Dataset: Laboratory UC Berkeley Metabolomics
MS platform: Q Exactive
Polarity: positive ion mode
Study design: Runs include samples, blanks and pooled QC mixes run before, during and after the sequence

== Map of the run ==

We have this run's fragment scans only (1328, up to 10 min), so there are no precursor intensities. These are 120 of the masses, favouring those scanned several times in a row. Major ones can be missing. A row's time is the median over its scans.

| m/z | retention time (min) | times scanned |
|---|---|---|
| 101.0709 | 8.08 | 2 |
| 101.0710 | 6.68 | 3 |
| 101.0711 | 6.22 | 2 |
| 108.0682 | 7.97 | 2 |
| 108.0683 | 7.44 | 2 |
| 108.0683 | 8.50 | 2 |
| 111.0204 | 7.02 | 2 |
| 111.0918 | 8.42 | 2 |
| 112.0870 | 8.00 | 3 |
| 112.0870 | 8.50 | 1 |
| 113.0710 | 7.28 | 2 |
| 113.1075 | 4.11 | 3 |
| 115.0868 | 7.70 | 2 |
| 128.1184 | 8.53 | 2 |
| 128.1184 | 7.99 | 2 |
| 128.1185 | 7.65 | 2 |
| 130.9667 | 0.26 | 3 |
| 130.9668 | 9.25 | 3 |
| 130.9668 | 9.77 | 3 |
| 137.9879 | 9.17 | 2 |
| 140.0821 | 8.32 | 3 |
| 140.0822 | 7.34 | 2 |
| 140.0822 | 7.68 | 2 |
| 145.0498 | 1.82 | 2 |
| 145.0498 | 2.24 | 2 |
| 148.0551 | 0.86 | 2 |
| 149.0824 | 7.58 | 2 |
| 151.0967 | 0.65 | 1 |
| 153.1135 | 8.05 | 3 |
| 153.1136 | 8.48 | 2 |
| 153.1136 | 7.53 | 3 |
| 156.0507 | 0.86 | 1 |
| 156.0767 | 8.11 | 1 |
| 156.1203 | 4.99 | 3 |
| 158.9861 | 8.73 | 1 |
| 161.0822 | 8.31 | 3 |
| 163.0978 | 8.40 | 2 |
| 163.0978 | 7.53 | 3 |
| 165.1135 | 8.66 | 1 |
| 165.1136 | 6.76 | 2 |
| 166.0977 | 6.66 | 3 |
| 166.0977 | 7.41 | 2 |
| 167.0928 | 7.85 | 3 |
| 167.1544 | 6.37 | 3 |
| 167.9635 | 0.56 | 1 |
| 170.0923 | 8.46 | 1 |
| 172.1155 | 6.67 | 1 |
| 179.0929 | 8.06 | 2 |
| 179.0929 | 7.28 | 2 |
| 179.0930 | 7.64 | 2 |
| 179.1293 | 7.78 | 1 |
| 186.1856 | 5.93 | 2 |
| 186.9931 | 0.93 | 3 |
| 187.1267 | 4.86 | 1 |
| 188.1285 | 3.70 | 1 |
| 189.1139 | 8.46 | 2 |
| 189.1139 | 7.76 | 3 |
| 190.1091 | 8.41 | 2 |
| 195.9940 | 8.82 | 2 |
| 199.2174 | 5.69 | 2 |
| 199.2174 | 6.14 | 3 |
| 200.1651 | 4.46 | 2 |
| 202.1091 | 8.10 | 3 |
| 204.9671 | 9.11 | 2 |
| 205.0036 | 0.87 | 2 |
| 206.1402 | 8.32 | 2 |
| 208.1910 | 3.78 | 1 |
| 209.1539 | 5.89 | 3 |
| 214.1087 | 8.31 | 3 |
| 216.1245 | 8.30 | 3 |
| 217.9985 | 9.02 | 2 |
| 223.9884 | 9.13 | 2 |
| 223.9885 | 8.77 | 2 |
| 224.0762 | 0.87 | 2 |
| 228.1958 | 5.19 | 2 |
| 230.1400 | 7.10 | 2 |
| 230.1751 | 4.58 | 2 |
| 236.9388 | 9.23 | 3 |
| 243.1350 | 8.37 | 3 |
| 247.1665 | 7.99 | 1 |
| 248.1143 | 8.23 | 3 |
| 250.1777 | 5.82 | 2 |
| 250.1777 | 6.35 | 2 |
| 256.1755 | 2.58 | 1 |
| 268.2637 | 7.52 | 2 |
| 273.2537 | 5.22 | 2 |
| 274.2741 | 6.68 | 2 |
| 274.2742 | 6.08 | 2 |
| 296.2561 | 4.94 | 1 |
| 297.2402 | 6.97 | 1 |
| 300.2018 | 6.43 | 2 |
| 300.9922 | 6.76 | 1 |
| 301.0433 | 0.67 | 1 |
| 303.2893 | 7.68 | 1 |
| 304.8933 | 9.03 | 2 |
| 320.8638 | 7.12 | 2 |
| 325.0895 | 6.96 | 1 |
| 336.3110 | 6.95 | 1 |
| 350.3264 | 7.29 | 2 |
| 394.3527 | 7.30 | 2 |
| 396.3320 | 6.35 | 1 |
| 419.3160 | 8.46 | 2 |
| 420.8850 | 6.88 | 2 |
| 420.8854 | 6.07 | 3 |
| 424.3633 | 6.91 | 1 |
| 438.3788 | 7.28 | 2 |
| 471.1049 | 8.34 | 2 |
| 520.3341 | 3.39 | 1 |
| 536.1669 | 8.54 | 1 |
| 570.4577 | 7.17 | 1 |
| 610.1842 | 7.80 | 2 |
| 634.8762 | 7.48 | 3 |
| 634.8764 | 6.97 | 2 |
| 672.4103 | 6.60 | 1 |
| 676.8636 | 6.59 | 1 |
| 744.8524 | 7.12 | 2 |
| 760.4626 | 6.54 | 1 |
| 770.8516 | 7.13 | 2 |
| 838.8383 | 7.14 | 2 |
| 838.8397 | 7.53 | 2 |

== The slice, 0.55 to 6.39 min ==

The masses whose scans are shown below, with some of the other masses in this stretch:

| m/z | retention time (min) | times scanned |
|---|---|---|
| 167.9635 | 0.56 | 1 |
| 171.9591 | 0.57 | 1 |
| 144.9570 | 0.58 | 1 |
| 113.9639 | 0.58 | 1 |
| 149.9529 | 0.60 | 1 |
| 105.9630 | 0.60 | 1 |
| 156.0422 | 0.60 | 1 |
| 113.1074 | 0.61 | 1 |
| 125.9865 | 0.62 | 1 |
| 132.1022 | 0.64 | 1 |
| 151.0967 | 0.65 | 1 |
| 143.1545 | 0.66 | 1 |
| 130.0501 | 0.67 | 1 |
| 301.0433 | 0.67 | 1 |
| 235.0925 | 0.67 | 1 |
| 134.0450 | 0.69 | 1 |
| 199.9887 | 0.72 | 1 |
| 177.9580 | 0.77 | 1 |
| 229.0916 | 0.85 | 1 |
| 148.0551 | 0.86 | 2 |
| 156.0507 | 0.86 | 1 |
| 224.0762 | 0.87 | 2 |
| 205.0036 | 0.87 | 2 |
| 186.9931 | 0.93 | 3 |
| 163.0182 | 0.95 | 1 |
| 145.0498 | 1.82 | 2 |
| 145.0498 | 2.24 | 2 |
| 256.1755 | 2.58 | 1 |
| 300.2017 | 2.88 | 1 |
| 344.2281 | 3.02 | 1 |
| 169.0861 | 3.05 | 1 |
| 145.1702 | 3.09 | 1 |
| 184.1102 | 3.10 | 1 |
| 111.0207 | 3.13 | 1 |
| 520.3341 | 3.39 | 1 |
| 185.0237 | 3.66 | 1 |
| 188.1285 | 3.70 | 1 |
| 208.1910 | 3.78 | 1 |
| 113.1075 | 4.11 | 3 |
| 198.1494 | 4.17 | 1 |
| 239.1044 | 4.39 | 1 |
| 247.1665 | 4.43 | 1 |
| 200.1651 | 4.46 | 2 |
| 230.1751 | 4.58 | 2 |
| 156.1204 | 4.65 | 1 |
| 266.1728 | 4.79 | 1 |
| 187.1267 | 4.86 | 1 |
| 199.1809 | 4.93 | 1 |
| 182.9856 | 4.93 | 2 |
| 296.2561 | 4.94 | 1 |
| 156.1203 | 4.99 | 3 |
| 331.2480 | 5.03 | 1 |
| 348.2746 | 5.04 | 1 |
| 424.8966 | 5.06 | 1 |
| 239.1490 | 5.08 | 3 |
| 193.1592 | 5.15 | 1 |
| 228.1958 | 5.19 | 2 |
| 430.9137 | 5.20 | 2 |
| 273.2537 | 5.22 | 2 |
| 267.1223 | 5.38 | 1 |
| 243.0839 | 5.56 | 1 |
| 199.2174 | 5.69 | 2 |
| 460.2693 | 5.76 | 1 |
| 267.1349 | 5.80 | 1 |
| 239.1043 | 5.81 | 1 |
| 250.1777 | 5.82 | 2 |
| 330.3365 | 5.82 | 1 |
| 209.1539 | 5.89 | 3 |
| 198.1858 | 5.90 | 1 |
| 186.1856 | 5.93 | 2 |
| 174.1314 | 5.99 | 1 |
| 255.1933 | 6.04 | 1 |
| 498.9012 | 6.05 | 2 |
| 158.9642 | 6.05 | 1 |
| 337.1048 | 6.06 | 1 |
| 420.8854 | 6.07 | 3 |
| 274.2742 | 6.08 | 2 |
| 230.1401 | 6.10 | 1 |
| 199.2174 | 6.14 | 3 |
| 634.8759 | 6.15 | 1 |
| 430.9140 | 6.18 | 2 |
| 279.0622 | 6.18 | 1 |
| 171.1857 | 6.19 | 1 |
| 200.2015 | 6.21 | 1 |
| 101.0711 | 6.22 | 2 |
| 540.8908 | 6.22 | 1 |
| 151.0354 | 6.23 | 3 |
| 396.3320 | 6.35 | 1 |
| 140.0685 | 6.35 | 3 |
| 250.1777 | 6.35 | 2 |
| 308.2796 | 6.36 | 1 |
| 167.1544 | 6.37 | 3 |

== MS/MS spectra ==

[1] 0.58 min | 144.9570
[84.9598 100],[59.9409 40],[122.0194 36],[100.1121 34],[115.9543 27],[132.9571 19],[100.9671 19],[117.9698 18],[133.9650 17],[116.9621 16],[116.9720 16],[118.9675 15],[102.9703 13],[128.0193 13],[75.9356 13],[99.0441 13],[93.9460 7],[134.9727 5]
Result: Likely inorganic or metal-containing ion.

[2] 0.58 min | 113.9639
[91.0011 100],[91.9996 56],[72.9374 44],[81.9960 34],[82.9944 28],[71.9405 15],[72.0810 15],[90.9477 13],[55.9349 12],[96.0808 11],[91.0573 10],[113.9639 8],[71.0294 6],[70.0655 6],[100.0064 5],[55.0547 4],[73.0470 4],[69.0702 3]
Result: Reads as iron adduct ion (FeC2H4NO+). A better scan would help confirm this.

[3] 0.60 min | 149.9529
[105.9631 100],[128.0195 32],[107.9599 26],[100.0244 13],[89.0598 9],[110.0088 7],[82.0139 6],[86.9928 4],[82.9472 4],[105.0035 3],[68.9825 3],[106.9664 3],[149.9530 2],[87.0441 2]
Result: Mass differences fit CO2 to 105.9631.

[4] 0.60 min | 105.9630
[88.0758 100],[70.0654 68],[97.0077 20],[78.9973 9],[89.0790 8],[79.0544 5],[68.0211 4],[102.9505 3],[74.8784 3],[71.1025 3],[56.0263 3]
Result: No annotation.

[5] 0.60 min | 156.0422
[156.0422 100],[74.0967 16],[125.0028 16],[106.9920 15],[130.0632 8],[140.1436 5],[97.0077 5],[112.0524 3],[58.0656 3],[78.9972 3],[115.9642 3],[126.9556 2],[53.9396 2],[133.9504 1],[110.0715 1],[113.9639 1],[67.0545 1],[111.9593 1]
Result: Mass differences fit CO2 to 112.0524, H3PO4 to 58.0656. Small ions: 58.0656 C3H8N+.

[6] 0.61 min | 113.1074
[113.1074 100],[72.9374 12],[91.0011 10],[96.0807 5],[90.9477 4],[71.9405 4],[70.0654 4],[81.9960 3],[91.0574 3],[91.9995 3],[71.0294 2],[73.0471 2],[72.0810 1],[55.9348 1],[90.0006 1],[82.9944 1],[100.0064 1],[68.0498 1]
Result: Ion C6H13N2+, likely [M+H]+ of C6H12N2; structure open.

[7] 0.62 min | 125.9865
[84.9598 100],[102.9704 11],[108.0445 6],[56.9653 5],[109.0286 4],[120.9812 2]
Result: Reads as calcium adduct ion (CaC3H4NO2+).

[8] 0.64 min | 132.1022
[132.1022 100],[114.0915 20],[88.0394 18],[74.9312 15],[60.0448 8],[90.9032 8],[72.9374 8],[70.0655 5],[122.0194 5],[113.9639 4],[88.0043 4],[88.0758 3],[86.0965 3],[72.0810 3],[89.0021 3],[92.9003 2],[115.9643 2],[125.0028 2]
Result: Ion C6H14NO2+, likely [M+H]+ of C6H13NO2; structure open.
Peak formulas, by exact mass:
  132.1022 precursor
  114.0915 C6H12NO+ (H2O lost)
  88.0758 C4H10NO+ (C2H4O lost)
  88.0394 C3H6NO2+ (C3H8 lost)
  86.0965 C5H12N+ (CH2O2 lost)
  72.0810 C4H10N+ (C2H4O2 lost)
  70.0655 C4H8N+ (C2H6O2 lost)
  60.0448 C2H6NO+ (C4H8O lost)

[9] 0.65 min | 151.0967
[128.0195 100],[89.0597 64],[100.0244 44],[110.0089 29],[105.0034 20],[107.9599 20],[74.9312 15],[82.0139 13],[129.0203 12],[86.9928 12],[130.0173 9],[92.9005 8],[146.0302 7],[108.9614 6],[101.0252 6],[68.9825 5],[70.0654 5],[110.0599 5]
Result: Composition C6H15O4+; not identified further. Much of the strong signal is not assigned to this ion.

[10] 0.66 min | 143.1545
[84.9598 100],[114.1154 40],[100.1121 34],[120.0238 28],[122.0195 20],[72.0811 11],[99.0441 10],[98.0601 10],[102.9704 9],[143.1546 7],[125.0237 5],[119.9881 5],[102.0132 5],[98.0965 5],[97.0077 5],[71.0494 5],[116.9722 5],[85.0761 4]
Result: Ion C8H19N2+, likely [M+H]+ of C8H18N2; structure open. Much of the strong signal is not assigned to this ion.

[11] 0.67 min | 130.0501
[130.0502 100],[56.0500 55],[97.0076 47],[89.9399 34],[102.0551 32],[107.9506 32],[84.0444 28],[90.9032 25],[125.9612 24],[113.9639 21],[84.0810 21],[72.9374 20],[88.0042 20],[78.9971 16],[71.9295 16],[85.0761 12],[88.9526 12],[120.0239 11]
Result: Composition C5H8NO3+; not identified further. Much of the strong signal is not assigned to this ion.

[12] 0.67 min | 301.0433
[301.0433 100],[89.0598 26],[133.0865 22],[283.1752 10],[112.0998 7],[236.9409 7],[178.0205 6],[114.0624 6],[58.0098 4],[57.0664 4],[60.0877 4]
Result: Small ions: 89.0598 C4H9O2+. Commonly read as 89.0598 (polyethylene glycol unit), though other structures fit.

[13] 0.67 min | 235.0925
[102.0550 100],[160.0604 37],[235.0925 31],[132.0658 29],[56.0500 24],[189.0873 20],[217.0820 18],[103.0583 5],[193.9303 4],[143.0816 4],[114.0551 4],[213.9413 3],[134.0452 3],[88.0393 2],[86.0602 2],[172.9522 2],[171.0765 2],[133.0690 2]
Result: [M+H]+ of C8H14N2O6, probably Ethylenediaminetriacetic acid, O=C(O)CNCCN(CC(=O)O)CC(=O)O. Class: Carboxylic acids and derivatives.
Chance of each structure for C8H14N2O6 [M+H]+:
  Ethylenediaminetriacetic acid, O=C(O)CNCCN(CC(=O)O)CC(=O)O, p=0.71
  something else, p=0.29
Peak formulas, by exact mass:
  235.0925 precursor
  217.0820 C8H13N2O5+ (H2O lost)
  189.0873 C7H13N2O4+ (CH2O2 lost)
  160.0604 C6H10NO4+ (*CCN(CC(=O)O)CC(=O)O)
  143.0816 C6H11N2O2+ (C2H4O4 lost)
  132.0658 C5H10NO3+
  102.0550 C4H8NO2+ (*CCNCC(=O)O)
  56.0500 C3H6N+

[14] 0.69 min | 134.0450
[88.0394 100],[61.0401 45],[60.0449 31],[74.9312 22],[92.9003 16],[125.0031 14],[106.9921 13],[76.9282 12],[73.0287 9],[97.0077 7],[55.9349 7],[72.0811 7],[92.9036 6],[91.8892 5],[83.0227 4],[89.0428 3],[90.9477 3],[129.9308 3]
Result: [M+H]+ of C4H7NO4; best candidate, uncertain: Iminodiacetic acid, O=C(O)CNCC(=O)O. Class: Carboxylic acids and derivatives.
Chance of each structure for C4H7NO4 [M+H]+:
  Iminodiacetic acid, O=C(O)CNCC(=O)O, p=0.66
  Aspartic acid, NC(CC(=O)O)C(=O)O, p=0.07
  something else, p=0.27
Peak formulas, by exact mass:
  88.0394 C3H6NO2+ (CH2O2 lost)
  73.0287 C3H5O2+ (CH3NO2 lost)
  60.0449 C2H6NO+ (C2H2O3 lost)

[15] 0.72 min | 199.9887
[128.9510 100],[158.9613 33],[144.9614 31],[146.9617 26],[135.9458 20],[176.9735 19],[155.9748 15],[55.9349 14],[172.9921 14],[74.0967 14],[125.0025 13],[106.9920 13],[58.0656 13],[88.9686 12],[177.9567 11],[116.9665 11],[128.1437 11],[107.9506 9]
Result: Likely inorganic or metal-containing ion.

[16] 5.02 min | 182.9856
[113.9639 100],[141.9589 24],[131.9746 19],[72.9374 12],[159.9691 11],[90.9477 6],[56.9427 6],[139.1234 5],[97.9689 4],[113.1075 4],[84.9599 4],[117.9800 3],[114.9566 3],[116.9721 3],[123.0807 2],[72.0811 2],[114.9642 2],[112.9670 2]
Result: Likely inorganic or metal-containing ion.

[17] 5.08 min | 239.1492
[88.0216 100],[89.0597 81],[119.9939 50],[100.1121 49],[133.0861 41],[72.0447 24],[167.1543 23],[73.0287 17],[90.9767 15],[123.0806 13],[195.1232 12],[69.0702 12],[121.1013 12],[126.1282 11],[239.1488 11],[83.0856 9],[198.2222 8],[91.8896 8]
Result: Best ion formula, uncertain: C10H23O6+. Much of the strong signal is not assigned to this ion.

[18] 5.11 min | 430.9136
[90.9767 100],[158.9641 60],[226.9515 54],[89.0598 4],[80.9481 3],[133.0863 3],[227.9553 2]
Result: Likely salt cluster ion.

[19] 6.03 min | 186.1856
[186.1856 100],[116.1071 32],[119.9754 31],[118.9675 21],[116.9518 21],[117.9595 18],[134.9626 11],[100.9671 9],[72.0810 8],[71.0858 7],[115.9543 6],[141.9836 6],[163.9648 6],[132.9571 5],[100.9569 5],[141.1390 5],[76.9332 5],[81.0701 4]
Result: Ion C11H24NO+, likely [M+H]+ of C11H23NO; structure open.

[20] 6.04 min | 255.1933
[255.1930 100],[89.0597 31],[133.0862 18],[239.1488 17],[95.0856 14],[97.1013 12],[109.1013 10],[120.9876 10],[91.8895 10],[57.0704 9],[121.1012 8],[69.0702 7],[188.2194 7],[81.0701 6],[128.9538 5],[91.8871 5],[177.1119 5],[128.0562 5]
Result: [M+Na]+ of C13H28O3; best candidate, uncertain: 2-(2-nonoxyethoxy)ethanol, CCCCCCCCCOCCOCCO. Another ion of the same compound would help confirm this.
Peak formulas, by exact mass:
  255.1930 precursor
  121.1012 C9H13+
  109.1013 C8H13+
  97.1013 C7H13+
  95.0856 C7H11+
  81.0701 C6H9+
  69.0702 C5H9+
  57.0704 C4H9+

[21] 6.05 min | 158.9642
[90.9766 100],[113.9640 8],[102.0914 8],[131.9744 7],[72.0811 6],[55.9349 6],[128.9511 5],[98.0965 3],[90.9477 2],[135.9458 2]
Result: Likely salt cluster ion.

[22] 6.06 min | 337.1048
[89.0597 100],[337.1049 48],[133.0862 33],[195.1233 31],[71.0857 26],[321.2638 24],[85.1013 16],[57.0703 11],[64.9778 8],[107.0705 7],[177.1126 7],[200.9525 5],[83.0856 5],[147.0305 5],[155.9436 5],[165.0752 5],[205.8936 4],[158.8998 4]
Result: Best ion formula, uncertain: C18H18NaO5+. Another ion of the same compound would help confirm this.
Peak formulas, by exact mass:
  337.1049 precursor
  165.0752 C6H13O5+
  107.0705 C4H11O3+
  85.1013 C6H13+
  83.0856 C6H11+
  71.0857 C5H11+
  57.0703 C4H9+

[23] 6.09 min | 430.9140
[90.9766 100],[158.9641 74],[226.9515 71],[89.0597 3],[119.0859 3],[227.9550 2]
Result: Likely salt cluster ion.

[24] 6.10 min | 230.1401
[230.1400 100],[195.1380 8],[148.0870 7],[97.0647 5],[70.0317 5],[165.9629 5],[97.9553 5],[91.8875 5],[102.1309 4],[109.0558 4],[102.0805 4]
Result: Best ion formula, uncertain: C12H16N5+. A better scan would help confirm this.

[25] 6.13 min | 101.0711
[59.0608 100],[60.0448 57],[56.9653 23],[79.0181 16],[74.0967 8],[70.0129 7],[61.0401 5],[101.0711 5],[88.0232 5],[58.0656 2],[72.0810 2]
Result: Best ion formula, uncertain: C4H9N2O+.
Peak formulas, by exact mass:
  101.0711 precursor
  60.0448 C2H6NO+ (C2H3N lost)
  59.0608 C2H7N2+ (C2H2O lost)

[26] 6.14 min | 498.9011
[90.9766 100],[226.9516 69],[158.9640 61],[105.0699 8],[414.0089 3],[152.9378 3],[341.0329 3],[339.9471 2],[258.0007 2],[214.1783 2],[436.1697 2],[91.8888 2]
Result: Likely salt cluster ion.

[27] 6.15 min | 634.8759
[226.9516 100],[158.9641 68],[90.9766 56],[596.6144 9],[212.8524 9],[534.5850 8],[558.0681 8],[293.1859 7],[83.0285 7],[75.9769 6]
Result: Likely salt cluster ion.

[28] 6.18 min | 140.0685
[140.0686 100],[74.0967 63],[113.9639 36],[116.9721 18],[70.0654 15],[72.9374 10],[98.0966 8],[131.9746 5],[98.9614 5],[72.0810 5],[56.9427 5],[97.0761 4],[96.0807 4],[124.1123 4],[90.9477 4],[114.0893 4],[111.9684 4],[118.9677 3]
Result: Small ions: 96.0807 C6H10N+, 72.0810 C4H10N+, 70.0654 C4H8N+. Commonly read as 70.0654 (proline immonium), though other structures fit.

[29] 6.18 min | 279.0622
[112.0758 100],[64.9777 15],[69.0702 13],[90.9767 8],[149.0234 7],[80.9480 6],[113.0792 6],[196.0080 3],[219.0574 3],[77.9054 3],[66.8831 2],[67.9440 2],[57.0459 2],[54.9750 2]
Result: Tentative formulas, best first: C12H11N2O6+ 0.09. Small ions: 69.0702 C5H9+.

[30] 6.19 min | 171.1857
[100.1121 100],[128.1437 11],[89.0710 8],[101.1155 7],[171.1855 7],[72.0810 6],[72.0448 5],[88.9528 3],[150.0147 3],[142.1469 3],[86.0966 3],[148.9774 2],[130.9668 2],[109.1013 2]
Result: Ion C10H23N2+, likely [M+H]+ of C10H22N2; structure open.
Peak formulas, by exact mass:
  171.1855 precursor
  128.1437 C8H18N+ (C2H5N lost)
  100.1121 C6H14N+ (C4H9N lost)
  72.0810 C4H10N+ (C6H13N lost)

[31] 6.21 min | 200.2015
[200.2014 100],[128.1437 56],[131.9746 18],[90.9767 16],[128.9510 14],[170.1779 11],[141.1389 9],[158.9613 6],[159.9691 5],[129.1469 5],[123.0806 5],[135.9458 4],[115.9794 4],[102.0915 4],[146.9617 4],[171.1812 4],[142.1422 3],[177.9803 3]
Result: Ion C12H26NO+, likely [M+H]+ of C12H25NO; structure open.

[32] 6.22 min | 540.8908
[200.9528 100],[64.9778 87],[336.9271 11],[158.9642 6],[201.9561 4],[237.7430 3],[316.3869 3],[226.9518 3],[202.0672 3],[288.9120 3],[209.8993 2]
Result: Likely inorganic or metal-containing ion.

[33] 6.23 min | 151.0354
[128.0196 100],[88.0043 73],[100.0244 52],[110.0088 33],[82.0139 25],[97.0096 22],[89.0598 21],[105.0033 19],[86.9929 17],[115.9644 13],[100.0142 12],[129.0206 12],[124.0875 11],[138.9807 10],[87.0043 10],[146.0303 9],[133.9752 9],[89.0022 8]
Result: Reads as magnesium adduct ion (MgC5H7N2O2+). A better scan would help confirm this.

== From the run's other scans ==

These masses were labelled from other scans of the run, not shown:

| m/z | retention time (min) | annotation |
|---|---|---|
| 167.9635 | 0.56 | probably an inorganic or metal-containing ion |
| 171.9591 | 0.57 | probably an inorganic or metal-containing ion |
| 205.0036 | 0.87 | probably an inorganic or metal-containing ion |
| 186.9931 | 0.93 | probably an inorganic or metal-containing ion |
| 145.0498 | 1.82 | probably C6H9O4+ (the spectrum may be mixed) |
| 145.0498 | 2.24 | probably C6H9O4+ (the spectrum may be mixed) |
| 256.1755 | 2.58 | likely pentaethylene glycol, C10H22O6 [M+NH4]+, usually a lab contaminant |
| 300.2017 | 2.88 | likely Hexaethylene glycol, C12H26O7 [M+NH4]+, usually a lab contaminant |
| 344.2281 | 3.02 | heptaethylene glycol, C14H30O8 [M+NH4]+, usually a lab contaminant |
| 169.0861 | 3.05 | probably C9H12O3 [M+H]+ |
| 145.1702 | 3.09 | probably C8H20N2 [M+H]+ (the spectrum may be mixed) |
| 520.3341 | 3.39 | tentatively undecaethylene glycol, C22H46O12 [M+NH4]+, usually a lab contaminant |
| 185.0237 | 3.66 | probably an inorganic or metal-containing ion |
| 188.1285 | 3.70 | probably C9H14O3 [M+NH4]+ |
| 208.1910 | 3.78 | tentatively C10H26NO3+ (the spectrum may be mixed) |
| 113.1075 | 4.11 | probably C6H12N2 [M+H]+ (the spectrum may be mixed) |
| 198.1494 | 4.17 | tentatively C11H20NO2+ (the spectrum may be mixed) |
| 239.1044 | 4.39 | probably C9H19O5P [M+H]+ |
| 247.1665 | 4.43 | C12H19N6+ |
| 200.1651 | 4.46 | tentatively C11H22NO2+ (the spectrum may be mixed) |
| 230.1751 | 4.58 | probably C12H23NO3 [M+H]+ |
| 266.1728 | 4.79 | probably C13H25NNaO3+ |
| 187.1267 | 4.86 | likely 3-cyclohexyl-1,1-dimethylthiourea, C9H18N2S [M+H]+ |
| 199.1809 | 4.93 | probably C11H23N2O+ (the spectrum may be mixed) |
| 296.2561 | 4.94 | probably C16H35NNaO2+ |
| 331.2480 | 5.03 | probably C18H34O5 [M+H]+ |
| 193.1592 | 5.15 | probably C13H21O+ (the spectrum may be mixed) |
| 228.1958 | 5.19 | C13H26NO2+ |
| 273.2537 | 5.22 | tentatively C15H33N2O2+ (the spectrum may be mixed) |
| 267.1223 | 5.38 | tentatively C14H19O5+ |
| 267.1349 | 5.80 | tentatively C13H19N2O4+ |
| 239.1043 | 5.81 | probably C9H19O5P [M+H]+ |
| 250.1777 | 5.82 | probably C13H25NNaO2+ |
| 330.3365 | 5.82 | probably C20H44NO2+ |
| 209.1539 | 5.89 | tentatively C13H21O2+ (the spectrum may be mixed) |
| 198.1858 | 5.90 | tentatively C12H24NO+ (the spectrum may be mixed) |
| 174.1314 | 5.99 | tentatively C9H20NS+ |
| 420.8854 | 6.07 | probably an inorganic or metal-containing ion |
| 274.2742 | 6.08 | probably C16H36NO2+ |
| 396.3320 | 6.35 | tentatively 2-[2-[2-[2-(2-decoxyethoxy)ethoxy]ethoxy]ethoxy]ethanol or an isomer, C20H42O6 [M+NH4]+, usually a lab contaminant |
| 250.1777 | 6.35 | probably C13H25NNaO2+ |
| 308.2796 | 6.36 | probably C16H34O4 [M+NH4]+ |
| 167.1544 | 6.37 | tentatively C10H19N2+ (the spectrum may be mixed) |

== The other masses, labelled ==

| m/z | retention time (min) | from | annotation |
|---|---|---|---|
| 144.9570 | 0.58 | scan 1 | probably an inorganic or metal-containing ion |
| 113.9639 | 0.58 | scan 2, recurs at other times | probably an iron adduct ion (perhaps background, or a peak's tail) |
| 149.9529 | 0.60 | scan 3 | unassigned |
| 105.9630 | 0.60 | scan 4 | unassigned |
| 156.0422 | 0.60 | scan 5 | unassigned |
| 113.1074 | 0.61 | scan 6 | probably C6H12N2 [M+H]+ |
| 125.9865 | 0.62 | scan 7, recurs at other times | probably a calcium adduct ion (perhaps background, or a peak's tail) |
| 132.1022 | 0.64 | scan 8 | probably C6H13NO2 [M+H]+ |
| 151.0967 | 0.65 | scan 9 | probably C6H15O4+ (the spectrum may be mixed) |
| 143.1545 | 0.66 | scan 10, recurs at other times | probably C8H18N2 [M+H]+ (the spectrum may be mixed) (perhaps background, or a peak's tail) |
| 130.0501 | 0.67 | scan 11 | probably C5H8NO3+ (the spectrum may be mixed) |
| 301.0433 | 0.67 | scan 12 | unassigned |
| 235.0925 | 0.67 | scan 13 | likely Ethylenediaminetriacetic acid, C8H14N2O6 [M+H]+ |
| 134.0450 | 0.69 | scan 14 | tentatively Iminodiacetic acid, C4H7NO4 [M+H]+ |
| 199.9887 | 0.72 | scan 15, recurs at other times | probably an inorganic or metal-containing ion (perhaps background, or a peak's tail) |
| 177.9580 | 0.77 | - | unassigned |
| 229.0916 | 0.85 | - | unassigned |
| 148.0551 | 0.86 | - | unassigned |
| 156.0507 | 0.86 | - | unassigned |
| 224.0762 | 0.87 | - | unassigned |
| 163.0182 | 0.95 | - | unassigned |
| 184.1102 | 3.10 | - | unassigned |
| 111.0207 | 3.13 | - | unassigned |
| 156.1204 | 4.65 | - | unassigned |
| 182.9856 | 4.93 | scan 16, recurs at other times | probably an inorganic or metal-containing ion (perhaps background, or a peak's tail) |
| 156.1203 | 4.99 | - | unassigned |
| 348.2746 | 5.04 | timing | probably [M+NH4]+ of the molecule that gives 331.2480 (C18H34O5) |
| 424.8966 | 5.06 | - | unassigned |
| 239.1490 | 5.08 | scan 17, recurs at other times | tentatively C10H23O6+ (the spectrum may be mixed) (perhaps background, or a peak's tail) |
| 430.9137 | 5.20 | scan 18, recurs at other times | probably a salt cluster ion (perhaps background, or a peak's tail) |
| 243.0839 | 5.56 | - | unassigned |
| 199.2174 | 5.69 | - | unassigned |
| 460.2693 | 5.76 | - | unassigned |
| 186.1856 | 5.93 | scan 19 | probably C11H23NO [M+H]+ |
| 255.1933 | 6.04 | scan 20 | tentatively 2-(2-nonoxyethoxy)ethanol, C13H28O3 [M+Na]+, usually a lab contaminant |
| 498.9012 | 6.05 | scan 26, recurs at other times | probably a salt cluster ion (perhaps background, or a peak's tail) |
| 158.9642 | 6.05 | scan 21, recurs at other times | probably a salt cluster ion (perhaps background, or a peak's tail) |
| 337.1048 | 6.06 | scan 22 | tentatively C18H18NaO5+ |
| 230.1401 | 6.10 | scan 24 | tentatively C12H16N5+ |
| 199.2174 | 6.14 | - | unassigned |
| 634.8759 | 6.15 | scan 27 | probably a salt cluster ion |
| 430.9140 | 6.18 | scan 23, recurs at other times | probably a salt cluster ion (perhaps background, or a peak's tail) |
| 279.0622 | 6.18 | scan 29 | unassigned |
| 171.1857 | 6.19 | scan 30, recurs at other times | probably C10H22N2 [M+H]+ (perhaps background, or a peak's tail) |
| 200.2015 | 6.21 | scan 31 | probably C12H25NO [M+H]+ |
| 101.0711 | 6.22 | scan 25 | tentatively C4H9N2O+ |
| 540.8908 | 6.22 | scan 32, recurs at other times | probably an inorganic or metal-containing ion (perhaps background, or a peak's tail) |
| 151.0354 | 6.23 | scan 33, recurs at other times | probably a magnesium adduct ion (perhaps background, or a peak's tail) |
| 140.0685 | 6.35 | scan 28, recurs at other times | unassigned (perhaps background, or a peak's tail) |

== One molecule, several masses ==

- At 5.03 min, 2 masses probably come from one molecule, C18H34O5: 331.2480 [M+H]+ and 348.2746 [M+NH4]+.